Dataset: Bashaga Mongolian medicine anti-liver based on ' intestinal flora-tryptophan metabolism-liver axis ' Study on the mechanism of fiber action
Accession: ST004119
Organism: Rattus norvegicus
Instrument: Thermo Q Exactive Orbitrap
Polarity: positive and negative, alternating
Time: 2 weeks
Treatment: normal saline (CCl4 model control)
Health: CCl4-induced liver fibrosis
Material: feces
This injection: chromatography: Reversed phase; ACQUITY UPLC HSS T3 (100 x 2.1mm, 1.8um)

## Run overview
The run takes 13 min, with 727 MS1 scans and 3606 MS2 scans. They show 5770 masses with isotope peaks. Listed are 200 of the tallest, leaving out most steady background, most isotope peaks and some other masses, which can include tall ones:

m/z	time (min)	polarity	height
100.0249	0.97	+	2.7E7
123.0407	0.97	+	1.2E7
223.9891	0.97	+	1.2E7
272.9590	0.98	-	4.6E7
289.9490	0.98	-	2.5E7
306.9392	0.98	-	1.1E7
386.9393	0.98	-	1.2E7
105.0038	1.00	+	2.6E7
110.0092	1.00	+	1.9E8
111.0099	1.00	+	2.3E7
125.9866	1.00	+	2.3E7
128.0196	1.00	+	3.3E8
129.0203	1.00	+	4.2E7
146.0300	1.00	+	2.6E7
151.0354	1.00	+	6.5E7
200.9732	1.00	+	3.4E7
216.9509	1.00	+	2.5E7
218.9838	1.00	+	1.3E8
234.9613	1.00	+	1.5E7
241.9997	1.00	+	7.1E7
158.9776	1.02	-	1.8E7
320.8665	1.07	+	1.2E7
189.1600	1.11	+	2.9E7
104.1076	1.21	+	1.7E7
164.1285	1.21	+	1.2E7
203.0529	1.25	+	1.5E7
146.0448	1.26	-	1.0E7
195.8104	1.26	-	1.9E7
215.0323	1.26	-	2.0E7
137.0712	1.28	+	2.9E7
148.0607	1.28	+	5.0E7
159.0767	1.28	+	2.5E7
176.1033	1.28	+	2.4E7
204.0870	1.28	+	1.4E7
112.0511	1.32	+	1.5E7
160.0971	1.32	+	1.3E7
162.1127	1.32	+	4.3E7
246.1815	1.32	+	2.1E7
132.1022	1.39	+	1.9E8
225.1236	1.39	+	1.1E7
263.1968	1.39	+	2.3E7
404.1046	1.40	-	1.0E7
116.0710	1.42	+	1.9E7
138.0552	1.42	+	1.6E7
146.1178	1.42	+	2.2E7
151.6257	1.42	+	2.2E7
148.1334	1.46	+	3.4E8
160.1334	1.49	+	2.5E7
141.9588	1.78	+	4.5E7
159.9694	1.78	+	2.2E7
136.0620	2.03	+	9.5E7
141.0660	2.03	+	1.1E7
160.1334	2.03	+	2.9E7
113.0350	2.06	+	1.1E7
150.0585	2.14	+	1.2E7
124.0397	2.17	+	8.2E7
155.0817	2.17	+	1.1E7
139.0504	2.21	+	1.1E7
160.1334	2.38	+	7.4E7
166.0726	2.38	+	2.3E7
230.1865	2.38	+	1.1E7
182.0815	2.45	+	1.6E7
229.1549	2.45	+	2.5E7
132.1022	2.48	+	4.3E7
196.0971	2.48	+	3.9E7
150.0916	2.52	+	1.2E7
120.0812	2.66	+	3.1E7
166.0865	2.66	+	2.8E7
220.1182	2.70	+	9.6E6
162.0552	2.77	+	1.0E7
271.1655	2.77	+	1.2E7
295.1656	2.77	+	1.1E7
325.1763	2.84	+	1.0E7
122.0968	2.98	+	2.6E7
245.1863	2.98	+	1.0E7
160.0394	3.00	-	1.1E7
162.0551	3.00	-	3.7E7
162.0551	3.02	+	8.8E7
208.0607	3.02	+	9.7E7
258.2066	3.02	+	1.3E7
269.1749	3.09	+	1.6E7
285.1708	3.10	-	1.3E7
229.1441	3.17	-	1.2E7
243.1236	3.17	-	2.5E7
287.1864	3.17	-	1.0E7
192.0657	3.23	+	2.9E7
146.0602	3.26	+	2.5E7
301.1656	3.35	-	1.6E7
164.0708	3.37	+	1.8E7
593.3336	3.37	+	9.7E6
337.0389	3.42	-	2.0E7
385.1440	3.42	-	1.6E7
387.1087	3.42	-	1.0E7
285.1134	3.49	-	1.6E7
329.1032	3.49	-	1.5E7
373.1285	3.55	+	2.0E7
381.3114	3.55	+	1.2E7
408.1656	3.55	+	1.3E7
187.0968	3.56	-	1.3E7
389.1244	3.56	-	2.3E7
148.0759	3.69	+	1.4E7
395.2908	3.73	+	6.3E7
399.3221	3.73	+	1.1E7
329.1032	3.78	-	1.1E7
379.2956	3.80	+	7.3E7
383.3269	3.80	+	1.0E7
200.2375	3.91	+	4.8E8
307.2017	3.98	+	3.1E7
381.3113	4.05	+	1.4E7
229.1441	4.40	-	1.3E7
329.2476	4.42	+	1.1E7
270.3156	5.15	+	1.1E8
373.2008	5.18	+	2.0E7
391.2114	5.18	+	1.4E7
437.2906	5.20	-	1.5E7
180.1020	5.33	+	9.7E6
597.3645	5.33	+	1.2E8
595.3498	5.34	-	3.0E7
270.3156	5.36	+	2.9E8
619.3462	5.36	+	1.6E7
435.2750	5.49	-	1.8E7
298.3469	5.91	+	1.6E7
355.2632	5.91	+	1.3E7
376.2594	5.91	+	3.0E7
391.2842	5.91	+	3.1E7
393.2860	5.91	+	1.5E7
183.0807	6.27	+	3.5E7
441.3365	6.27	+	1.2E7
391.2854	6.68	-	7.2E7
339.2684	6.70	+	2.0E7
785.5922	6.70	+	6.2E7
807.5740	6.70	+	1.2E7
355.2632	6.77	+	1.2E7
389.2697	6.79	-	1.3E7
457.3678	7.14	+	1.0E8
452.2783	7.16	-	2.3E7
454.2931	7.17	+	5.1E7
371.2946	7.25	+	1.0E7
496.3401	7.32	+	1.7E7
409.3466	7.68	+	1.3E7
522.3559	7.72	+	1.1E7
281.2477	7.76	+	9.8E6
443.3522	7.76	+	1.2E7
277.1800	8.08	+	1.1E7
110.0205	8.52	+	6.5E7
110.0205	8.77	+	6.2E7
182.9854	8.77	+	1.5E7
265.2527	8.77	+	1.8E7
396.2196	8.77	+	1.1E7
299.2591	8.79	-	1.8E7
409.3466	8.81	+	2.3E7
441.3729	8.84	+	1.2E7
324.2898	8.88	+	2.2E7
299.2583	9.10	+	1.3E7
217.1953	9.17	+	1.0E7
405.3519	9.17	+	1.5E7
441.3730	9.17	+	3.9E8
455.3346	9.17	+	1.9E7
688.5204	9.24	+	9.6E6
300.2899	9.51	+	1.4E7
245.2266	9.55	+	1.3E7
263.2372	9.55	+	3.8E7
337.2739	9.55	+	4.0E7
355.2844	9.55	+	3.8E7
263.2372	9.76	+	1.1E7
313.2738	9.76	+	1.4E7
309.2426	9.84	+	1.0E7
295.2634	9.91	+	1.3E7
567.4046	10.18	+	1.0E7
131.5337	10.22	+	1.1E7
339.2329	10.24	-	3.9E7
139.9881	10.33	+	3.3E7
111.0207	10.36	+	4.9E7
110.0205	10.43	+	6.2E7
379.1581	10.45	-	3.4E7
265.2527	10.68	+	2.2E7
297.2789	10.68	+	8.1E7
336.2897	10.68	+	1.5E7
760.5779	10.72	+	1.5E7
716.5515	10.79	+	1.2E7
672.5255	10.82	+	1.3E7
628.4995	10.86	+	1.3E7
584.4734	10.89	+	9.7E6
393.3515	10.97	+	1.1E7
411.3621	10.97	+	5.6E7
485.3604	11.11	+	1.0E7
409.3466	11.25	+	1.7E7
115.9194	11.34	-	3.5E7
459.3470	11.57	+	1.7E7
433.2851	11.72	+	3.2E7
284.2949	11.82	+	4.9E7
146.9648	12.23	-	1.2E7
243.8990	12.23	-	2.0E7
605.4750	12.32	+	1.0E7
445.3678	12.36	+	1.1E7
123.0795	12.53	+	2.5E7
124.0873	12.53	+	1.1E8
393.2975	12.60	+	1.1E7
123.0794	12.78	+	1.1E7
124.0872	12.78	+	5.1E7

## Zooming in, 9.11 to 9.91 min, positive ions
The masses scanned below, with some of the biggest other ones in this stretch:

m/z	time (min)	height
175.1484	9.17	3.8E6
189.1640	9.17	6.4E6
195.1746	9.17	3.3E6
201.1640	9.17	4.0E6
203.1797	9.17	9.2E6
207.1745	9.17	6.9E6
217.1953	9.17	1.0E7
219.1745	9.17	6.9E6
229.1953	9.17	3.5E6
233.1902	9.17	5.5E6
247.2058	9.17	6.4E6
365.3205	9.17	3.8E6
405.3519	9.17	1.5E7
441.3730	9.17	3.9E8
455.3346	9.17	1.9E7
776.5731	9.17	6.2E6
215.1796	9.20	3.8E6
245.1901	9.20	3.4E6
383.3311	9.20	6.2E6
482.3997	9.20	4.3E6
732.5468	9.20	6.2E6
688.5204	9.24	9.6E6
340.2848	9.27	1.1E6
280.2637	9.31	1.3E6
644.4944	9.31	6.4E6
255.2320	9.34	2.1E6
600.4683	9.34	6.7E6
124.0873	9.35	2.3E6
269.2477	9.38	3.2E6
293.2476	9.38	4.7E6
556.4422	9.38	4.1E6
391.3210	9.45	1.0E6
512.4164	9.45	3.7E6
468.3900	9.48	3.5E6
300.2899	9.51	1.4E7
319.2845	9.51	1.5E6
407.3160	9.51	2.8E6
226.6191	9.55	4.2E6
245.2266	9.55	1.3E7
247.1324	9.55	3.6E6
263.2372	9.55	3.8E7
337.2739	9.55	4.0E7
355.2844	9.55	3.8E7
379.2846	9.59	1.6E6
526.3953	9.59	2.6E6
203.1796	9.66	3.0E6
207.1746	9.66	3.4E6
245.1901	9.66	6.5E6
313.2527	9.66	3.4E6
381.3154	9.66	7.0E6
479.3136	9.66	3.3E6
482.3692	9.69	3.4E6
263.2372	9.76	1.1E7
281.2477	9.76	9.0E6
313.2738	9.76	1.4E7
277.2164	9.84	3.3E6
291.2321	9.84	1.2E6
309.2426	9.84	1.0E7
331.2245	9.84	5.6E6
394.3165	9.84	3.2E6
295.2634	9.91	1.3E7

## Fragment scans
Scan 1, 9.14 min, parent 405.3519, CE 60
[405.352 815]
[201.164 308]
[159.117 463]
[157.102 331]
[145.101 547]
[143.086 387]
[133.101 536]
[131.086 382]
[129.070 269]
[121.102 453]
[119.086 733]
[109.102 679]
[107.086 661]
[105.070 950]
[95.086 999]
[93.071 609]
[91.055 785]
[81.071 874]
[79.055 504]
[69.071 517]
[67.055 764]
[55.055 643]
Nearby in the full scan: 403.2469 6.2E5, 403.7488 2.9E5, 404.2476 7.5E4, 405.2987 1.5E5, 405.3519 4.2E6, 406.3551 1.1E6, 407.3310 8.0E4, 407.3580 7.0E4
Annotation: Tentative composition C30H45+. (p = 0.89)

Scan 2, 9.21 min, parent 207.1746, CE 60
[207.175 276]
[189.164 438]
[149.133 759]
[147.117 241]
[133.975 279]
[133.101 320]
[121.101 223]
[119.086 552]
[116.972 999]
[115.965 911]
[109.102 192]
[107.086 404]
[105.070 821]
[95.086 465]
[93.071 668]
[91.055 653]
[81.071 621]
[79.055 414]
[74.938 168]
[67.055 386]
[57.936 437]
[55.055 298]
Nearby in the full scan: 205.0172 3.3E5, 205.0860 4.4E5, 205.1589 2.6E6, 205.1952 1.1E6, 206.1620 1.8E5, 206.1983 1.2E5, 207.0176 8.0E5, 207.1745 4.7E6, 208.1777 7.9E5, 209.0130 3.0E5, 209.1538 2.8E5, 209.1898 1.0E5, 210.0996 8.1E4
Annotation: Mass differences fit H2O to 189.164. Assigned ions: 149.133 C11H17+, 105.070 C8H9+, 93.071 C7H9+, 91.055 C7H7+. Likely formula C14H22O ([M+H]+, ion C14H23O+). (p = 0.74)

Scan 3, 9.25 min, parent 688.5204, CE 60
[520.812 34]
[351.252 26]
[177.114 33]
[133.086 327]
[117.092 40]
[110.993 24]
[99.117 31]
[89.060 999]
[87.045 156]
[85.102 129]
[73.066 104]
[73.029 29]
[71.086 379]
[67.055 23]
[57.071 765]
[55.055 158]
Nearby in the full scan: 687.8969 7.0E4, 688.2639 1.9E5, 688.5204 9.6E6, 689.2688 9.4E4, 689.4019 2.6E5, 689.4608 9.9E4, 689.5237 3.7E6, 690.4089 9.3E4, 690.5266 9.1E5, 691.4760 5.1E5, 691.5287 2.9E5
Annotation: Fragments: 133.086 C6H13O3+, 89.060 C4H9O2+, 87.045 C4H7O2+, 71.086 C5H11+, 57.071 C4H9+, 55.055 C4H7+. [M+NH4]+ of C34H70O12; a weak lead is CCCCCCCCCCCCOCCOCCOCCOCCOCCOCCOCCOCCOCCOCCOCCO or something close to it. (p = 0.57) Likely class: Organooxygen compounds.

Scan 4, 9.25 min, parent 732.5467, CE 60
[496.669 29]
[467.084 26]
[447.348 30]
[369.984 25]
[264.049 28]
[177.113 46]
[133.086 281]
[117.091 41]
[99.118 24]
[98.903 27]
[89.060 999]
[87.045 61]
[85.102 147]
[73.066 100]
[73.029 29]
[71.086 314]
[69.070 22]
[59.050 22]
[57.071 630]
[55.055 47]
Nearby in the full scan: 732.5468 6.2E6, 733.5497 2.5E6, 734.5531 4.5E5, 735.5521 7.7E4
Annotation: [M+NH4]+ of C36H74O13; a weak lead is CCCCCCCCCCCCOCCOCCOCCOCCOCCOCCOCCOCCOCCOCCOCCOCCO or something close to it. (p = 0.55)

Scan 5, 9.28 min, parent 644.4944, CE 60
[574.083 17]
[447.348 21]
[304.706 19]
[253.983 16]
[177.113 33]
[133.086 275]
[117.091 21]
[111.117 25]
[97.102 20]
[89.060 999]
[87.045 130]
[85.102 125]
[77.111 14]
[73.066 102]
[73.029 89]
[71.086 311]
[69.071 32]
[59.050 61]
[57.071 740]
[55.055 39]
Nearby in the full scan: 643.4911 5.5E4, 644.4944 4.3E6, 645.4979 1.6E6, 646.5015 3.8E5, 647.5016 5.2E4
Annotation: [M+NH4]+ of C32H66O11; a weak lead is CCCCCCCCCCCCOCCOCCOCCOCCOCCOCCOCCOCCOCCOCCO or something close to it. (p = 0.53)

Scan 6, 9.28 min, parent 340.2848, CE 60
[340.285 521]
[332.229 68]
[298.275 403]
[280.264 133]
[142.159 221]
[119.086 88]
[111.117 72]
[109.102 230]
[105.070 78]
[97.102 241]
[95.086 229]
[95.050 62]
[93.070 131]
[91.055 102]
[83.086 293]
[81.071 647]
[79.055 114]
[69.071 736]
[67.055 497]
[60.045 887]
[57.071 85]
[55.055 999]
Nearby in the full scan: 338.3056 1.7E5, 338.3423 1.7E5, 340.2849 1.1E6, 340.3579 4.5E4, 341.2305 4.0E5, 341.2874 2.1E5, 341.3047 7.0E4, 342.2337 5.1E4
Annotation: The ion is C20H38NO3+. (p = 1.00)

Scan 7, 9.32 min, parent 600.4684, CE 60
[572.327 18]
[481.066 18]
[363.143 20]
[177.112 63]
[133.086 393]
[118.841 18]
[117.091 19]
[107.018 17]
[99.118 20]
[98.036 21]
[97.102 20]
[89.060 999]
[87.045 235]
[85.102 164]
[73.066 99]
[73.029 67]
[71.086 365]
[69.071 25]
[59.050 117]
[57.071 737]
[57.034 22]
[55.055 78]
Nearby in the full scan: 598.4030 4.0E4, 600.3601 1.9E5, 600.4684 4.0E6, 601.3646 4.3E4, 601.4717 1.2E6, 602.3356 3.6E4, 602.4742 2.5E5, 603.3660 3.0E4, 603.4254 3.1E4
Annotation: [M+NH4]+ of C30H62O10: Polidocanol, CCCCCCCCCCCCOCCOCCOCCOCCOCCOCCOCCOCCOCCO, or an isomer much like it. (p = 0.93)

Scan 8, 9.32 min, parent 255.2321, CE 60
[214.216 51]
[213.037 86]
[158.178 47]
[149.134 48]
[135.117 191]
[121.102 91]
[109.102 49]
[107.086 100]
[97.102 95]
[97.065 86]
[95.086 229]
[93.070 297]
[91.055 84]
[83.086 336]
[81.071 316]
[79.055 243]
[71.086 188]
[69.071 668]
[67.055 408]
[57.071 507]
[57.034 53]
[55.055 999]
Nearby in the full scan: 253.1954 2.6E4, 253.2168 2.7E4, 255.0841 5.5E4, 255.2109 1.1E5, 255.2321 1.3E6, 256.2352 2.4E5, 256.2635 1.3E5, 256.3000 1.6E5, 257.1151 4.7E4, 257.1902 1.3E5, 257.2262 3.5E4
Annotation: The ion is C16H31O2+. (p = 1.00) Likely class: Fatty Acyls.

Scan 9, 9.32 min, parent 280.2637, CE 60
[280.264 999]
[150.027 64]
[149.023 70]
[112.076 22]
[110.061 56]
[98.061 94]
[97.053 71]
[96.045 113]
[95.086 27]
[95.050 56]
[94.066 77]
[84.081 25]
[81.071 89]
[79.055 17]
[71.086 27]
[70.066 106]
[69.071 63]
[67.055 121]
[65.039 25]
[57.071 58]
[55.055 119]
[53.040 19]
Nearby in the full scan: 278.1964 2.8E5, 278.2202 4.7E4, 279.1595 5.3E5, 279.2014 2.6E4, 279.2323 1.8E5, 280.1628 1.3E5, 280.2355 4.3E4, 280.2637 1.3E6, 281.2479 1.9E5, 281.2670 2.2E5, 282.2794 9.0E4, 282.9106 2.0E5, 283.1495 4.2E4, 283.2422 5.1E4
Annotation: Appears at about the same time as scan 6, whose fragments include this mass, so it may be a piece broken off in the ion source. From this scan alone: Fragment formulas: 98.061 C5H8NO+, 96.045 C5H6NO+, 81.071 C6H9+, 70.066 C4H8N+, 67.055 C5H7+, 55.055 C4H7+. Likely formula C18H33NO ([M+H]+, ion C18H34NO+). (p = 0.83)

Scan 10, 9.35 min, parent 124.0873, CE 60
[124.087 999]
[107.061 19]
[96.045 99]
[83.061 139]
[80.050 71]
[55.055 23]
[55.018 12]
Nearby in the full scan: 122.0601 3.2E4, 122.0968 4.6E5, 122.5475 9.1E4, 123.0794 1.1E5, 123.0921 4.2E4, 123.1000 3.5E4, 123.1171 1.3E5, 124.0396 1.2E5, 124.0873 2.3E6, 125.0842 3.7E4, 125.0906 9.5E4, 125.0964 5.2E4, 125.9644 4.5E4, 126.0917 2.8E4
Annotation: The ion is C6H10N3+. (p = 1.00)

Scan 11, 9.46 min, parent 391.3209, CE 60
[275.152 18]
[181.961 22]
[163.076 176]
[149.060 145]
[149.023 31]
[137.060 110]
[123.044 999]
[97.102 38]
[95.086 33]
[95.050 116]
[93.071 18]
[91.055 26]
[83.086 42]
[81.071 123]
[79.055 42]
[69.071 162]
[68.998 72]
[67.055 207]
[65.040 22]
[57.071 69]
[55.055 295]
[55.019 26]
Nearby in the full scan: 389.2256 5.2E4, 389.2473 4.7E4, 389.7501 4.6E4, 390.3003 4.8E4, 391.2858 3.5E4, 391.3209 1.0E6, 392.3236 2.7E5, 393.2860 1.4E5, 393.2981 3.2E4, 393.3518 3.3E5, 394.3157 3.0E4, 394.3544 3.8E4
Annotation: Peaks explained: 123.044 C7H7O2+, 55.055 C4H7+. The ion is C25H43O3+. (p = 1.00).
Ranked candidates for C25H42O3 [M+H]+:
0.10 1-(3,5-dihydroxyphenyl)nonadecan-2-one, CCCCCCCCCCCCCCCCCC(=O)Cc1cc(O)cc(O)c1
0.03 OCCCCCCCCCCC=CCCCCCCCc1cc(O)cc(O)c1 (in silico)
0.87 something else

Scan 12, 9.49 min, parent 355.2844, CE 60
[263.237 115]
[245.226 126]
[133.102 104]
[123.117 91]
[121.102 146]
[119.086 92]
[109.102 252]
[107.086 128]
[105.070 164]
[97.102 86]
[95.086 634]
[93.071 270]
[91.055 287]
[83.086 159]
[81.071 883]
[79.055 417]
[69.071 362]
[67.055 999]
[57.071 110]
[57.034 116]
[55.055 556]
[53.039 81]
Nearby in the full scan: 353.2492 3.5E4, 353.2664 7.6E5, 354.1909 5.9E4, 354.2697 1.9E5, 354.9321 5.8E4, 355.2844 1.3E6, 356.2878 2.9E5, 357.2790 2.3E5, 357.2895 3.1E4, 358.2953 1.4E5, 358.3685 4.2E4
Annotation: [M+H]+ of C21H38O4. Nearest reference: MG 18:2; the fit is partial. Double-bond position and branching are not determined.

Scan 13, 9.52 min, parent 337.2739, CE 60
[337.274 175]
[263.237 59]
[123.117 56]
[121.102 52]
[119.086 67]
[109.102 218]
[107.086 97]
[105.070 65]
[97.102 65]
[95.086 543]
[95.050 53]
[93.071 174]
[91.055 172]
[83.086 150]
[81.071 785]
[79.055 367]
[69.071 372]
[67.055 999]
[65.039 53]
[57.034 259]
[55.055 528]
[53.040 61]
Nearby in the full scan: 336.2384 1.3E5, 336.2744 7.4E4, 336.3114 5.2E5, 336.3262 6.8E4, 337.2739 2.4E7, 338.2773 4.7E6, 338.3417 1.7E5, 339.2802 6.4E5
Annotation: Elutes with scan 12, and the two masses fit one molecule, C21H38O4, as [M+H]+ there and [M+H-H2O]+ here. That would make the ion C21H37O3+.

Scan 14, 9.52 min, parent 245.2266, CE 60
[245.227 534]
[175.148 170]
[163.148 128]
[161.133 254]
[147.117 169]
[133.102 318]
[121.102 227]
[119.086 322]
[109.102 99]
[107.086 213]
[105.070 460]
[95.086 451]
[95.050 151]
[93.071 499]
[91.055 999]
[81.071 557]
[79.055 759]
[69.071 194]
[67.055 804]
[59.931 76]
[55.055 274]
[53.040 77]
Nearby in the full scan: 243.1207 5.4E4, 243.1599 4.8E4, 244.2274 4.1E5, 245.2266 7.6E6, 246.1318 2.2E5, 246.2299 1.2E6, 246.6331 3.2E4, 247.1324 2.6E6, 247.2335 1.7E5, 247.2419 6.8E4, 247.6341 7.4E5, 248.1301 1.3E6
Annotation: Fragment formulas: 91.055 C7H7+, 67.055 C5H7+. The ion is C18H29+. May be an in-source fragment. (p = 1.00)

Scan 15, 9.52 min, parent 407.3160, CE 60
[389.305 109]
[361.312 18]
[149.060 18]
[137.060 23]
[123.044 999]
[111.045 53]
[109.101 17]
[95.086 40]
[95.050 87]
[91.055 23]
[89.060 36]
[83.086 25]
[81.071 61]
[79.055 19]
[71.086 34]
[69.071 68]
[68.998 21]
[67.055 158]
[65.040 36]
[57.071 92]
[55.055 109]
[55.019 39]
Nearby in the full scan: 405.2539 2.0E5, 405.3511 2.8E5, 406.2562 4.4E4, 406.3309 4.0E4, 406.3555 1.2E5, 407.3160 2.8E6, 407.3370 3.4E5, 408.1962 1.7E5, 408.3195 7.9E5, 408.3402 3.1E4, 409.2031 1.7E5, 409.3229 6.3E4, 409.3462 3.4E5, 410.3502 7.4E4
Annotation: Likely formula C25H42O4 ([M+H]+, ion C25H43O4+). (p = 0.95) Likely class: Fatty Acyls.

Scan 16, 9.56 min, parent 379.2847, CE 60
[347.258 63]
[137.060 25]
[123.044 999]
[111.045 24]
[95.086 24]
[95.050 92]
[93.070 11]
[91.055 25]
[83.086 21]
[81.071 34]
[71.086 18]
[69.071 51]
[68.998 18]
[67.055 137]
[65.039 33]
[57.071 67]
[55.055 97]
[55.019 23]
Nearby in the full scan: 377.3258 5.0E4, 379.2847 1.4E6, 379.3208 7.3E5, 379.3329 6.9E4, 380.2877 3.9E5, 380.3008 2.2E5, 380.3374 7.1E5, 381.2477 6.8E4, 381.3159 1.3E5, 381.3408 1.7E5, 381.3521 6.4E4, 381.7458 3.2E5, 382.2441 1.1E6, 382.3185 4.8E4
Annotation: Likely formula C23H38O4 ([M+H]+, ion C23H39O4+). (p = 0.96).
Ranked candidates for C23H38O4 [M+H]+:
0.11 17-(3,5-dihydroxyphenyl)heptadecanoic acid, O=C(O)CCCCCCCCCCCCCCCCc1cc(O)cc(O)c1 (in silico)
0.89 something else

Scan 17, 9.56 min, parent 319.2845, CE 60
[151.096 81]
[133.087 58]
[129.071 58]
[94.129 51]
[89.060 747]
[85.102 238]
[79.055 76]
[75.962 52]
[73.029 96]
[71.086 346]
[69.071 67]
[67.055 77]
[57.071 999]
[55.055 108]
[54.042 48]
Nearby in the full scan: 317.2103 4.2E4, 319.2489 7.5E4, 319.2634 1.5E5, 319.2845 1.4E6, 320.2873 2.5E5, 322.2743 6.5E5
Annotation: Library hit: Triethylene Glycol Monododecyl Ether; C18H38O4; [M+H]+; CCCCCCCCCCCCOCCOCCOCCO. The spectrum does not place double bonds or branches.

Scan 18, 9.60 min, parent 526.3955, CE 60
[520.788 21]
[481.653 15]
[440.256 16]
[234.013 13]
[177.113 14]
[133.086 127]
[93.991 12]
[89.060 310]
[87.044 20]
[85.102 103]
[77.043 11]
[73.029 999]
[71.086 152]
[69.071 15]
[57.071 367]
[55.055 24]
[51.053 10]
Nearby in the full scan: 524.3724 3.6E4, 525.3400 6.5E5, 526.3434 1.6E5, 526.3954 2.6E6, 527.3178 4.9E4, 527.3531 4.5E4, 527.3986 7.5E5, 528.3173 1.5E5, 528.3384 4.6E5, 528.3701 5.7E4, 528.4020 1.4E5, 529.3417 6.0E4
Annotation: Likely formula C26H52O9 ([M+NH4]+, ion C26H56NO9+). (p = 0.93).
Ranked candidates for C26H52O9 [M+NH4]+:
0.09 CCCCCCCCCCCOCCOCCOCCOCCOCCOCCOCCOC=O (in silico)
0.06 CCCCCCCCCCCC(=O)OCCOCCOCCOCCOCCOCCOCCO
0.85 something else

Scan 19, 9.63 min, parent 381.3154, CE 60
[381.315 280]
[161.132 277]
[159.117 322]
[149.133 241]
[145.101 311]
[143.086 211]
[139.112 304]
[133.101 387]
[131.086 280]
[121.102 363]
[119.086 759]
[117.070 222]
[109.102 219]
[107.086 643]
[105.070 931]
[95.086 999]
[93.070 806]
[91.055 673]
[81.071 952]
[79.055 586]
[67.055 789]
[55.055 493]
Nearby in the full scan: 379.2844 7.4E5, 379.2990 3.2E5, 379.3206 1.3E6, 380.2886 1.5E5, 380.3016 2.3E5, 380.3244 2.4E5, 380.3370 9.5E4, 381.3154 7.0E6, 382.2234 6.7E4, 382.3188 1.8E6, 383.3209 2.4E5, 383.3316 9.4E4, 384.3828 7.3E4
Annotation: Fragment formulas: 105.070 C8H9+, 95.086 C7H11+, 81.071 C6H9+. The ion is C27H41O+. (p = 0.99)

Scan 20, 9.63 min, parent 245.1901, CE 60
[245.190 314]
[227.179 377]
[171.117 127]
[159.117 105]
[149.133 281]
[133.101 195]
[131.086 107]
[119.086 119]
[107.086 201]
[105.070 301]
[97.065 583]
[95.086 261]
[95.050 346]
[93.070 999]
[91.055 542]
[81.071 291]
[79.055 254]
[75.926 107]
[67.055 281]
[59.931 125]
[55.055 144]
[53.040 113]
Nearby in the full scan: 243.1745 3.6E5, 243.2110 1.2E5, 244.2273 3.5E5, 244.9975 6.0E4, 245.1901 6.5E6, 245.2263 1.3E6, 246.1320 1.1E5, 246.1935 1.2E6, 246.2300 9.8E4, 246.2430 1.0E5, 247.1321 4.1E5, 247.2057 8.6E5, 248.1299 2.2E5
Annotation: Fragments: 105.070 C8H9+, 97.065 C6H9O+, 95.050 C6H7O+, 93.070 C7H9+, 91.055 C7H7+, 81.071 C6H9+. The ion is C17H25O+. (p = 0.99)

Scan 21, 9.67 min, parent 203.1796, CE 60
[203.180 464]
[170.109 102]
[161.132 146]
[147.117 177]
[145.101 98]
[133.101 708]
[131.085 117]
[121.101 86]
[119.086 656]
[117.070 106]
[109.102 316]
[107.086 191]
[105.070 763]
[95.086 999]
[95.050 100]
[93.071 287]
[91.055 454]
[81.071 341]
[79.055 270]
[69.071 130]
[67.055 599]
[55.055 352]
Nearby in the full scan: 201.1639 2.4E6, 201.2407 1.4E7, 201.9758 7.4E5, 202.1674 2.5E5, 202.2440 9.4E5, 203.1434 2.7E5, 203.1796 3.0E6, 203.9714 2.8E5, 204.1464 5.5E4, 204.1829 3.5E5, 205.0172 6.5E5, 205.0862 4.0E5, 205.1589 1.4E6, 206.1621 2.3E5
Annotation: The ion is C15H23+. (p = 1.00)

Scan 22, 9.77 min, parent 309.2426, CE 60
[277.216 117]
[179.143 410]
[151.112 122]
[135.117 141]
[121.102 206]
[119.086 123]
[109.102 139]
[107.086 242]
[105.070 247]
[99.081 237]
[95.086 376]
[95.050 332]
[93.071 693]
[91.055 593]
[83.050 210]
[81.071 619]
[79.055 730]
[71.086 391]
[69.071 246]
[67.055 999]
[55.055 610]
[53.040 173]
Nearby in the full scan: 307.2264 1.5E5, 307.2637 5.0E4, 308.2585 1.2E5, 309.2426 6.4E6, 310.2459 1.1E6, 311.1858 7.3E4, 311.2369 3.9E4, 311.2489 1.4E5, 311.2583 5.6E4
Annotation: A weak lead: FA 18:3;O methyl ester, C19H32O3, [M+H]+. (p = 0.62)

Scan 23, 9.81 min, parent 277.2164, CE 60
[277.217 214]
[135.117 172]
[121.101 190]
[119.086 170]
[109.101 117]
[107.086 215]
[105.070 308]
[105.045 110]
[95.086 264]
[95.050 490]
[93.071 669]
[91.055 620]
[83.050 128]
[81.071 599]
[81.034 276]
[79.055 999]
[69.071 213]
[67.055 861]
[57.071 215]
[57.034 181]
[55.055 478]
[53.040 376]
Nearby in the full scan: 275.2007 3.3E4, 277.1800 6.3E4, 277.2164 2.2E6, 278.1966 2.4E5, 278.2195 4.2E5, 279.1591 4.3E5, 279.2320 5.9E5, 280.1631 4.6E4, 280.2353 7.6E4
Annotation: The ion is C18H29O2+. (p = 1.00)

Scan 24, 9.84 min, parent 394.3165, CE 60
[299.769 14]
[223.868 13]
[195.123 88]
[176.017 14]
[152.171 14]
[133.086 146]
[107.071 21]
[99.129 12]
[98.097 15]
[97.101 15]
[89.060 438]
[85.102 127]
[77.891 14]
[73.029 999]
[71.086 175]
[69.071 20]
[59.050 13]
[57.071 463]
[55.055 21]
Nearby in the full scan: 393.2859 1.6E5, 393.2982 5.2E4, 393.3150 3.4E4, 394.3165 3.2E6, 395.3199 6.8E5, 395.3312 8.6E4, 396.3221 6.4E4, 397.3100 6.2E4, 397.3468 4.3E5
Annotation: Peaks explained: 89.060 C4H9O2+, 73.029 C3H5O2+, 57.071 C4H9+. Likely formula C20H40O6 ([M+NH4]+, ion C20H44NO6+). (p = 0.92) Likely class: Carboxylic acids and derivatives.

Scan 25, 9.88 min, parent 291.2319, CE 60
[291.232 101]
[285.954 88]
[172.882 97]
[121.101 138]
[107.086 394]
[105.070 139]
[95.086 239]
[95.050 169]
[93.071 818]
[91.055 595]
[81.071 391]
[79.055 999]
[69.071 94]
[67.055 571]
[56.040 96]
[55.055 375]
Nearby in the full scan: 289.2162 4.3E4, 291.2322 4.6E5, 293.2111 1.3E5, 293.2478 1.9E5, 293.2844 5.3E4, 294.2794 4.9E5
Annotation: Appears at about the same time as scan 22, and together they fit one molecule, C19H32O3, as [M+H]+ there and [M+H-H2O]+ here. That would make the ion C19H31O2+.

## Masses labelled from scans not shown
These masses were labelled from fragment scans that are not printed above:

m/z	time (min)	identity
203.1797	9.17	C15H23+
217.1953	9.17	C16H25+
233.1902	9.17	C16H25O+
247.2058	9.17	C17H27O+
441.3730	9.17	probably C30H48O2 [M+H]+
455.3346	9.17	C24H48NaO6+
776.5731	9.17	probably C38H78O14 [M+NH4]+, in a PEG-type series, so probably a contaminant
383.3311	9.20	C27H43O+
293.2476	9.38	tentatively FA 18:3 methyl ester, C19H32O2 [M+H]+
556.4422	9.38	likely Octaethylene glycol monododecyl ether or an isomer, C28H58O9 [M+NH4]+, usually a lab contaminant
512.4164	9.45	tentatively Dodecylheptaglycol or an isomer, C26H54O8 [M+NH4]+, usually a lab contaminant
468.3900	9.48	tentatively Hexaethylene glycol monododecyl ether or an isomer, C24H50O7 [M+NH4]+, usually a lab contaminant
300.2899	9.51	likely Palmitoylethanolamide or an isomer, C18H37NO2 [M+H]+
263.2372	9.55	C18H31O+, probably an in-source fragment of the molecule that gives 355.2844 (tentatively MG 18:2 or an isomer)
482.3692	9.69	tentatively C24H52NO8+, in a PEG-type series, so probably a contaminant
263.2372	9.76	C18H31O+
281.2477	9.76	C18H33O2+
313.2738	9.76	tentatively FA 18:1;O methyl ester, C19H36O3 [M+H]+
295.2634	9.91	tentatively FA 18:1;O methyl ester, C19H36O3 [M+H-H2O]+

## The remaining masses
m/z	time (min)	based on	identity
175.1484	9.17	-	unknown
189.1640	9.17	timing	probably [M+H-H2O]+ of the molecule that gives 207.1745 (C14H22O)
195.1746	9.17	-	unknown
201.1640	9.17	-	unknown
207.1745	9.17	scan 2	probably C14H22O [M+H]+
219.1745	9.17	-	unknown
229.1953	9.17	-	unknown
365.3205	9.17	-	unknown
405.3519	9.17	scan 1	tentatively C30H45+
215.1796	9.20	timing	probably [M+H-H2O]+ of the molecule that gives 233.1902 (C16H24O)
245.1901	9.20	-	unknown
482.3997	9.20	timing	probably [2M+NH4]+ of the molecule that gives 233.1902 (C16H24O)
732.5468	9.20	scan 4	tentatively CCCCCCCCCCCCOCCOCCOCCOCCOCCOCCOCCOCCOCCOCCOCCOCCO or an isomer, C36H74O13 [M+NH4]+, usually a lab contaminant
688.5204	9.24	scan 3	tentatively CCCCCCCCCCCCOCCOCCOCCOCCOCCOCCOCCOCCOCCOCCOCCO or an isomer, C34H70O12 [M+NH4]+, usually a lab contaminant
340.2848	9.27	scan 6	C20H38NO3+
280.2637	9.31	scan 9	probably C18H33NO [M+H]+
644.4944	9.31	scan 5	tentatively CCCCCCCCCCCCOCCOCCOCCOCCOCCOCCOCCOCCOCCOCCO or an isomer, C32H66O11 [M+NH4]+, usually a lab contaminant
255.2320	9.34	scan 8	C16H31O2+
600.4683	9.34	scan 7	Polidocanol or an isomer, C30H62O10 [M+NH4]+, usually a lab contaminant
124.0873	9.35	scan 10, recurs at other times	C6H10N3+ (perhaps background, or a peak's tail)
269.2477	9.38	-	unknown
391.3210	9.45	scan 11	C25H43O3+
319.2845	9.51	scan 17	putatively Triethylene Glycol Monododecyl Ether or an isomer, C18H38O4 [M+H]+, usually a lab contaminant
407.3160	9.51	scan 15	probably C25H42O4 [M+H]+
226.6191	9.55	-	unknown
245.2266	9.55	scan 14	C18H29+
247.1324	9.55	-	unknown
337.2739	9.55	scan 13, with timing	probably [M+H-H2O]+ of the molecule that gives 355.2844 (tentatively MG 18:2 or an isomer)
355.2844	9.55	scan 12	tentatively MG 18:2 or an isomer, C21H38O4 [M+H]+
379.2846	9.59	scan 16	probably C23H38O4 [M+H]+
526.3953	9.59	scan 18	probably C26H52O9 [M+NH4]+, in a PEG-type series, so probably a contaminant
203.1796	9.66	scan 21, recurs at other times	C15H23+ (perhaps background, or a peak's tail)
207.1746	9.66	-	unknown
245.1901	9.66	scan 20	C17H25O+
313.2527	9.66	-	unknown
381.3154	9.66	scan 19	C27H41O+
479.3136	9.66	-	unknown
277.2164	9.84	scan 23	C18H29O2+
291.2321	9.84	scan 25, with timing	probably [M+H-H2O]+ of the molecule that gives 309.2426 (tentatively FA 18:3;O methyl ester)
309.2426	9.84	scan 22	tentatively FA 18:3;O methyl ester, C19H32O3 [M+H]+
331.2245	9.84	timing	probably [M+Na]+ of the molecule that gives 309.2426 (tentatively FA 18:3;O methyl ester)
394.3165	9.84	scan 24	probably C20H40O6 [M+NH4]+, in a PEG-type series, so probably a contaminant

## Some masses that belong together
- At 9.17 min, 2 masses probably come from one molecule, C14H22O: 207.1745 [M+H]+ and 189.1640 [M+H-H2O]+.
- At 9.17 min, 3 masses probably come from one molecule, C16H24O: 233.1902 [M+H]+, 215.1796 [M+H-H2O]+ and 482.3997 [2M+NH4]+.
- At 9.55 min, 3 masses probably come from one molecule, tentatively MG 18:2 or an isomer (C21H38O4): 355.2844 [M+H]+, 337.2739 [M+H-H2O]+ and 263.2372 fragment.
- At 9.84 min, 3 masses probably come from one molecule, tentatively FA 18:3;O methyl ester (C19H32O3): 309.2426 [M+H]+, 331.2245 [M+Na]+ and 291.2321 [M+H-H2O]+.